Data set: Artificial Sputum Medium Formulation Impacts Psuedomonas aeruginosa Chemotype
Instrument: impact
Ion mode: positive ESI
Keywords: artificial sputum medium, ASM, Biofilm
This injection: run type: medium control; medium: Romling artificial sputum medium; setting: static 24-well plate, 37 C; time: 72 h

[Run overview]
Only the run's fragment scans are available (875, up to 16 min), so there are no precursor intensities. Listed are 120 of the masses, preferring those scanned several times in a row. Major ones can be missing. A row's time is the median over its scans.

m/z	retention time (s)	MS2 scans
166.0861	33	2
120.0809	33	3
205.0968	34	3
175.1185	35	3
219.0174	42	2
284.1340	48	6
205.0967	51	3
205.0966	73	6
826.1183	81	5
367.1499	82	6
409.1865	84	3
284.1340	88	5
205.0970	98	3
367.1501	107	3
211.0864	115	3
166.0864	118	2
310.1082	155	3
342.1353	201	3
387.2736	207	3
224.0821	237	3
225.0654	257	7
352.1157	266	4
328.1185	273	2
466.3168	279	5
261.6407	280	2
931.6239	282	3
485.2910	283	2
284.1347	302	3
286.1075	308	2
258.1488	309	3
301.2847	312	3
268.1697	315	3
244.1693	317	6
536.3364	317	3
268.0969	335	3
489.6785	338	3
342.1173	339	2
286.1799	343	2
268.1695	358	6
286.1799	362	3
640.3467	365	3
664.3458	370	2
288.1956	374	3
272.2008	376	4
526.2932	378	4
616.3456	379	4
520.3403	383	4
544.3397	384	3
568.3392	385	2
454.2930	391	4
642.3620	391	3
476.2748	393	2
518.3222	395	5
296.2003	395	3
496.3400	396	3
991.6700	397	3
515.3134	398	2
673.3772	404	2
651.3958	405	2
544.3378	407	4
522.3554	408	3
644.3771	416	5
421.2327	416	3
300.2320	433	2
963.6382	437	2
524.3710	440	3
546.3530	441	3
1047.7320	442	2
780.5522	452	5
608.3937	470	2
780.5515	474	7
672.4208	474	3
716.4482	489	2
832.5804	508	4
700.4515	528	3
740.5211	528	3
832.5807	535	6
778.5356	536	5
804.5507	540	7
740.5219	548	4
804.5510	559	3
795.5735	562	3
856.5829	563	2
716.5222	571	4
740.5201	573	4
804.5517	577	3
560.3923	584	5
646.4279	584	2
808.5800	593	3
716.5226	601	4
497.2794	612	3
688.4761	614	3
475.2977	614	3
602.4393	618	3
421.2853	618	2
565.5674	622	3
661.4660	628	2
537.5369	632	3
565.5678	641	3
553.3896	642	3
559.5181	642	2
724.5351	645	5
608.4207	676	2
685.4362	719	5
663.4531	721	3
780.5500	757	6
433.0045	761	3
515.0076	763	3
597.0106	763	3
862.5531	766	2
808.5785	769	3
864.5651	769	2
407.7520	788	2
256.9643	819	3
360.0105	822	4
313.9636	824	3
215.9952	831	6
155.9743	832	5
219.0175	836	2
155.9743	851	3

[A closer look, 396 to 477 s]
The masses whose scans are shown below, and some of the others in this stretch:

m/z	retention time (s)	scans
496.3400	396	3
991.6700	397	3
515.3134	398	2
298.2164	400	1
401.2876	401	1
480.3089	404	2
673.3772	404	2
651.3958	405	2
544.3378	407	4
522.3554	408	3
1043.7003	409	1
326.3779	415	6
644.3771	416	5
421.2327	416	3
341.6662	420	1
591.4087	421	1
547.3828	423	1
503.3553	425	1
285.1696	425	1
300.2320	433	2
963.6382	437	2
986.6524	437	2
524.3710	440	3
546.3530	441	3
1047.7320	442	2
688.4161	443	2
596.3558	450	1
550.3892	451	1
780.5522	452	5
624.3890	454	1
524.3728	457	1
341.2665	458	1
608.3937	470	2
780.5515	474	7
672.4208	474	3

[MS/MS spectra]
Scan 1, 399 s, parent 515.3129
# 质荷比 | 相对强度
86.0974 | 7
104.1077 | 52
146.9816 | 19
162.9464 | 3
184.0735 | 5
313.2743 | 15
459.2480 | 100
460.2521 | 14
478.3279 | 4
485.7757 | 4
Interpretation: By mass alone: 104.1077 C5H14NO+, 86.0974 C5H12N+. Possible markers: 104.1077 (choline).

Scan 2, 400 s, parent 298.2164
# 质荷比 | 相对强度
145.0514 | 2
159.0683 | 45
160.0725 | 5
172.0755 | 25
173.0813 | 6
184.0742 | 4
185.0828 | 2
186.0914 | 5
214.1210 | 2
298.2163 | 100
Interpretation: Likely formula C20H27NO ([M+H]+, ion C20H28NO+). (p = 0.80). Likely class: Quinolines and derivatives. This scan alone may not settle the call.
Peak formulas, by exact mass:
- 298.2163 C20H28NO+ (precursor)
- 186.0914 C12H12NO+
- 172.0755 C11H10NO+
- 159.0683 C10H9NO+•
Possible structures for C20H27NO [M+H]+ (probability):
- 2-undec-3-enyl-1H-quinolin-4-one, CCCCCCCC=CCCc1cc(=O)c2ccccc2[nH]1 (0.18)
- 3-ethyl-2-non-2-enyl-1H-quinolin-4-one, CCCCCCC=CCc1[nH]c2ccccc2c(=O)c1CC (0.12)
- 3-ethyl-2-non-1-enyl-1H-quinolin-4-one, CCCCCCCC=Cc1[nH]c2ccccc2c(=O)c1CC (0.07)
- 2-[(Z)-undec-4-enyl]-1H-quinolin-4-one, CCCCCCC=CCCCc1cc(=O)c2ccccc2[nH]1 (0.05)
- none of these (0.58)

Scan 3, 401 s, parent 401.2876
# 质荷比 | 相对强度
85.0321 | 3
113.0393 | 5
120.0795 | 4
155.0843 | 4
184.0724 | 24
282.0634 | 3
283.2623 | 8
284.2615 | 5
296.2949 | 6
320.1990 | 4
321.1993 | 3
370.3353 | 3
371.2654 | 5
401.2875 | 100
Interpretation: By mass alone: 113.0393 C9H5+.

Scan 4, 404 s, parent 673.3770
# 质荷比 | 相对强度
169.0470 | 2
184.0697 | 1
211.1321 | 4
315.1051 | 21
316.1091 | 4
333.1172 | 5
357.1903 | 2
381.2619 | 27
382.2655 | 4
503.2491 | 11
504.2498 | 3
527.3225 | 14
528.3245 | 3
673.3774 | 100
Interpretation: [M+Na]+ of C32H58O13; a weak lead is Rha-Rha-C10-C10, CCCCCCCC(CC(=O)O)OC(=O)CC(CCCCCCC)OC1OC(C)C(O)C(O)C1OC1OC(C)C(O)C(O)C1O or something close to it. (p = 0.67). Likely class: Fatty Acyls.
Peak formulas, by exact mass:
- 673.3774 C32H58NaO13+ (precursor)
- 381.2619 C20H38NaO5+
- 315.1051 C12H20NaO8+
- 211.1321 C10H20NaO3+
- 169.0470 C6H10NaO4+

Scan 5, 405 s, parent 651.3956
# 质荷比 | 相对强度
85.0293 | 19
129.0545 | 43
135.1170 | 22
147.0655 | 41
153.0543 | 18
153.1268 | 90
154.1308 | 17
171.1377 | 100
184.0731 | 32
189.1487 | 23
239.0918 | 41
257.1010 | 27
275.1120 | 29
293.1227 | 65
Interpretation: Appears at about the same time as scan 4, and the two masses fit one molecule, C32H58O13, as [M+Na]+ there and [M+H]+ here. From this scan alone: By mass alone: 135.1170 C10H15+, 85.0293 C4H5O2+.

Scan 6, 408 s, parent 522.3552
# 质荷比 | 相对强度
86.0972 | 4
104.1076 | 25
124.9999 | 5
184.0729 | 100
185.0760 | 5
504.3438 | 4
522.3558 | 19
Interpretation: Level 3: LPC 18:1 | C26H52NO7P | [M+H]+.
Peak formulas, by exact mass:
- 522.3558 C26H53NO7P+ (precursor)
- 184.0729 C5H15NO4P+
- 124.9999 C2H6O4P+
- 104.1076 C5H14NO+
- 86.0972 C5H12N+

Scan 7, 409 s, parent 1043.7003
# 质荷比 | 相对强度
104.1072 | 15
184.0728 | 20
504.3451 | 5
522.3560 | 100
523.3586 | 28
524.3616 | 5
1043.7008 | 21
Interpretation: Appears at about the same time as scan 6, and the two masses fit one molecule, C26H52NO7P, as [M+H]+ there and [2M+H]+ here. That would make the ion C52H105N2O14P2+.

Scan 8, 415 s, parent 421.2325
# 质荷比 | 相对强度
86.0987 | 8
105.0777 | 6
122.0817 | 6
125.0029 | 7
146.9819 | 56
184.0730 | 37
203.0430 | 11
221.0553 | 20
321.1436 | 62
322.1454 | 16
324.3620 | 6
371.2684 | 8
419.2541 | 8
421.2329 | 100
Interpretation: By mass alone: 122.0817 C4H12NO3+.

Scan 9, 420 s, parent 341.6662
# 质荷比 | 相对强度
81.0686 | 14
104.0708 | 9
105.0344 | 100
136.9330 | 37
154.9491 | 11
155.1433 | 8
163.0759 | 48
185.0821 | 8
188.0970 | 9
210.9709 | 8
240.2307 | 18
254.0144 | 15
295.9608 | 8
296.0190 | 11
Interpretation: By mass alone: 104.0708 C4H10NO2+.

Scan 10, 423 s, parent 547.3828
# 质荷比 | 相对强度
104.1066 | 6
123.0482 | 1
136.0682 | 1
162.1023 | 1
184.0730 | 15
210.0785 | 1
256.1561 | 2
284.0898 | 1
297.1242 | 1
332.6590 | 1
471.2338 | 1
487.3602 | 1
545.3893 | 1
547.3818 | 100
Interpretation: By mass alone: 162.1023 C9H12N3+, 104.1066 C5H14NO+. Possible markers: 104.1066 (choline).

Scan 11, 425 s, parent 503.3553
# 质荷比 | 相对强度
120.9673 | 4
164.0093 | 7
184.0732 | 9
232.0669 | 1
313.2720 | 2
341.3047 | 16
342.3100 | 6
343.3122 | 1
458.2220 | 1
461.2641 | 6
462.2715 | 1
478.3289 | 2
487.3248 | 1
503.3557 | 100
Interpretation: Losses from the precursor: C6H10O5 to 341.3047.

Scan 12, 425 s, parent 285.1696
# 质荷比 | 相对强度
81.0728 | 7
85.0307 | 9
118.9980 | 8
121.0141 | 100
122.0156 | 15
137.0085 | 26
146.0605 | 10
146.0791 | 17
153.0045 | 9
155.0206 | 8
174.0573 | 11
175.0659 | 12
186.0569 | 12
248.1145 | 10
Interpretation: Formula candidates: C15H25O5+ 0.10.

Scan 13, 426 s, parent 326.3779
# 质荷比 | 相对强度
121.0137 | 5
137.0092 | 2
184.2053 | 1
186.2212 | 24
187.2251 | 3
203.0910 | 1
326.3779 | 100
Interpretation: Composition C22H48N+; not identified further. (p = 0.98). Likely class: Organonitrogen compounds. This scan alone may not settle the call.
Peak formulas, by exact mass:
- 326.3779 C22H48N+ (precursor)
- 186.2212 C12H28N+

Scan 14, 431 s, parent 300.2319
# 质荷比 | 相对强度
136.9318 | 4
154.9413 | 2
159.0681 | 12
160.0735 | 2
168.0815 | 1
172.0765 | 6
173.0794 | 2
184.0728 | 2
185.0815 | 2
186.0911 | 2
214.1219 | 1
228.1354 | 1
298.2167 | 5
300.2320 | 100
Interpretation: Composition C20H30NO+; not identified further. This scan alone may not settle the call.

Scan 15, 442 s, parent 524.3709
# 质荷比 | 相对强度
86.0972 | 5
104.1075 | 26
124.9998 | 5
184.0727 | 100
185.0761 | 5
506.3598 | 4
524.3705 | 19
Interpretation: LPC 18:0, C26H54NO7P, [M+H]+; lysophosphatidylcholine by its class-specific fragments.
Peak formulas, by exact mass:
- 524.3705 C26H55NO7P+ (precursor)
- 184.0727 C5H15NO4P+
- 124.9998 C2H6O4P+
- 104.1075 C5H14NO+
- 86.0972 C5H12N+

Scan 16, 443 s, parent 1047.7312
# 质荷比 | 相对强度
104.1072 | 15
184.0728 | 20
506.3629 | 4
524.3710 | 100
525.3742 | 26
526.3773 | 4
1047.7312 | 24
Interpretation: Elutes with scan 15, and the two masses fit one molecule, C26H54NO7P, as [M+H]+ there and [2M+H]+ here. That would make the ion C52H109N2O14P2+.

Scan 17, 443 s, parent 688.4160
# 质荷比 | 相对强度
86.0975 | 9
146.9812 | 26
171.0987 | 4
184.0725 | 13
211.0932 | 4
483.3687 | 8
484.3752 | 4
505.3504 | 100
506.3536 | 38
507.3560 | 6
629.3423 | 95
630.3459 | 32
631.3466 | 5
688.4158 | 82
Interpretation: A weak lead: PC 25:1;O2, C33H64NO10P, [M+Na]+. (p = 0.65).
Peak formulas, by exact mass:
- 688.4158 C33H64NNaO10P+ (precursor)
- 629.3423 C30H55NaO10P+ loss of C3H9N
- 505.3504 C28H50NaO6+
- 146.9812 C2H5NaO4P+
- 86.0975 C5H12N+

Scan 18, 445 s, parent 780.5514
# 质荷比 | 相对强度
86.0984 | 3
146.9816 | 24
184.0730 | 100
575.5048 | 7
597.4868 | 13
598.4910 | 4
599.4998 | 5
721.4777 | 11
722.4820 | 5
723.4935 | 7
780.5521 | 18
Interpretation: Tentative composition C42H80NNaO8P+. (p = 0.62). Likely class: Glycerophospholipids.
Peak formulas, by exact mass:
- 780.5521 C42H80NNaO8P+ (precursor)
- 723.4935 C39H73NaO8P+ loss of C3H7N
- 721.4777 C39H71NaO8P+ loss of C3H9N
- 146.9816 C2H5NaO4P+

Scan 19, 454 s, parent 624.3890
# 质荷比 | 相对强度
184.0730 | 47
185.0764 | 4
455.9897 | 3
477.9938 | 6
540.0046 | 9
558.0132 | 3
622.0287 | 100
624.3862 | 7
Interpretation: Tentative composition C30H59NO10P+. Much of the strong signal is not assigned to this ion.

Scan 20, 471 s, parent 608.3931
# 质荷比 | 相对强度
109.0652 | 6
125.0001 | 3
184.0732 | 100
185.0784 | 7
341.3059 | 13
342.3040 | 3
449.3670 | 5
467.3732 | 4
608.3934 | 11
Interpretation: Likely formula C30H58NO9P ([M+H]+, ion C30H59NO9P+). (p = 0.71). Likely class: Glycerophospholipids.
Peak formulas, by exact mass:
- 608.3934 C30H59NO9P+ (precursor)
- 467.3732 C28H51O5+
- 341.3059 C21H41O3+
- 184.0732 C5H15NO4P+
- 109.0652 C7H9O+

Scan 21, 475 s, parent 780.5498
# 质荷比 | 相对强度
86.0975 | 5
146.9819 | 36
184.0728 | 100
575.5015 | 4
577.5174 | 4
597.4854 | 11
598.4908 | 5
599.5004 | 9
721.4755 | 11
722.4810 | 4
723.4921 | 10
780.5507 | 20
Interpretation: Tentative composition C42H80NNaO8P+. (p = 0.62). Likely class: Glycerophospholipids.
Peak formulas, by exact mass:
- 780.5507 C42H80NNaO8P+ (precursor)
- 723.4921 C39H73NaO8P+ loss of C3H7N
- 721.4755 C39H71NaO8P+ loss of C3H9N
- 599.5004 C37H68NaO4+
- 146.9819 C2H5NaO4P+
- 86.0975 C5H12N+

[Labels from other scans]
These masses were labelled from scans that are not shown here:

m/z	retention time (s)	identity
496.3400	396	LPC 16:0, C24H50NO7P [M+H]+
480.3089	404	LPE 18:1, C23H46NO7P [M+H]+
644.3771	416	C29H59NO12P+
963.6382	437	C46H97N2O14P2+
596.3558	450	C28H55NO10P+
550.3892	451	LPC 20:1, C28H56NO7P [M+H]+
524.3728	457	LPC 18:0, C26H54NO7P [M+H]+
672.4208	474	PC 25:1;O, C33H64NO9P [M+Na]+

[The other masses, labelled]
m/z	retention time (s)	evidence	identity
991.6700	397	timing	probably [2M+H]+ of the molecule that gives 496.3400 (LPC 16:0)
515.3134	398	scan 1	unknown
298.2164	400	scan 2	probably C20H27NO [M+H]+
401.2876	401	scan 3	unknown
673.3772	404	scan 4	tentatively Rha-Rha-C10-C10 or an isomer, C32H58O13 [M+Na]+
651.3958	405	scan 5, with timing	probably [M+H]+ of the molecule that gives 673.3772 (tentatively Rha-Rha-C10-C10 or an isomer)
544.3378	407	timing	probably [M+Na]+ of the molecule that gives 522.3554 (LPC 18:1)
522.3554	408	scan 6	LPC 18:1, C26H52NO7P [M+H]+
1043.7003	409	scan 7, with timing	probably [2M+H]+ of the molecule that gives 522.3554 (LPC 18:1)
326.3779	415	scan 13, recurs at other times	probably C22H48N+ (perhaps background, or a peak's tail)
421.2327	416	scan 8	unknown
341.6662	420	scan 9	unknown
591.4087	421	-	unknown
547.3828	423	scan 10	unknown
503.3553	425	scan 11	unknown
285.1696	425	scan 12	unknown
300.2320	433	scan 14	probably C20H30NO+
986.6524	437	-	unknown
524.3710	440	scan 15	LPC 18:0, C26H54NO7P [M+H]+
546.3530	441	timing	probably [M+Na]+ of the molecule that gives 524.3710 (LPC 18:0)
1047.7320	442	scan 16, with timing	probably [2M+H]+ of the molecule that gives 524.3710 (LPC 18:0)
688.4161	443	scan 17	tentatively PC 25:1;O2, C33H64NO10P [M+Na]+
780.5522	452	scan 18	tentatively C42H80NNaO8P+
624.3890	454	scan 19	tentatively C30H59NO10P+ (the spectrum may be mixed)
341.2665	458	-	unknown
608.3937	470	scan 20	probably C30H58NO9P [M+H]+
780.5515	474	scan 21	tentatively C42H80NNaO8P+

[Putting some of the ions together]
- At 396 s, 2 masses probably come from one molecule, LPC 16:0 (C24H50NO7P): 496.3400 [M+H]+ and 991.6700 [2M+H]+.
- At 404 s, 2 masses probably come from one molecule, tentatively Rha-Rha-C10-C10 or an isomer (C32H58O13): 673.3772 [M+Na]+ and 651.3958 [M+H]+.
- At 408 s, 3 masses probably come from one molecule, LPC 18:1 (C26H52NO7P): 522.3554 [M+H]+, 544.3378 [M+Na]+ and 1043.7003 [2M+H]+.
- At 440 s, 3 masses probably come from one molecule, LPC 18:0 (C26H54NO7P): 524.3710 [M+H]+, 546.3530 [M+Na]+ and 1047.7320 [2M+H]+.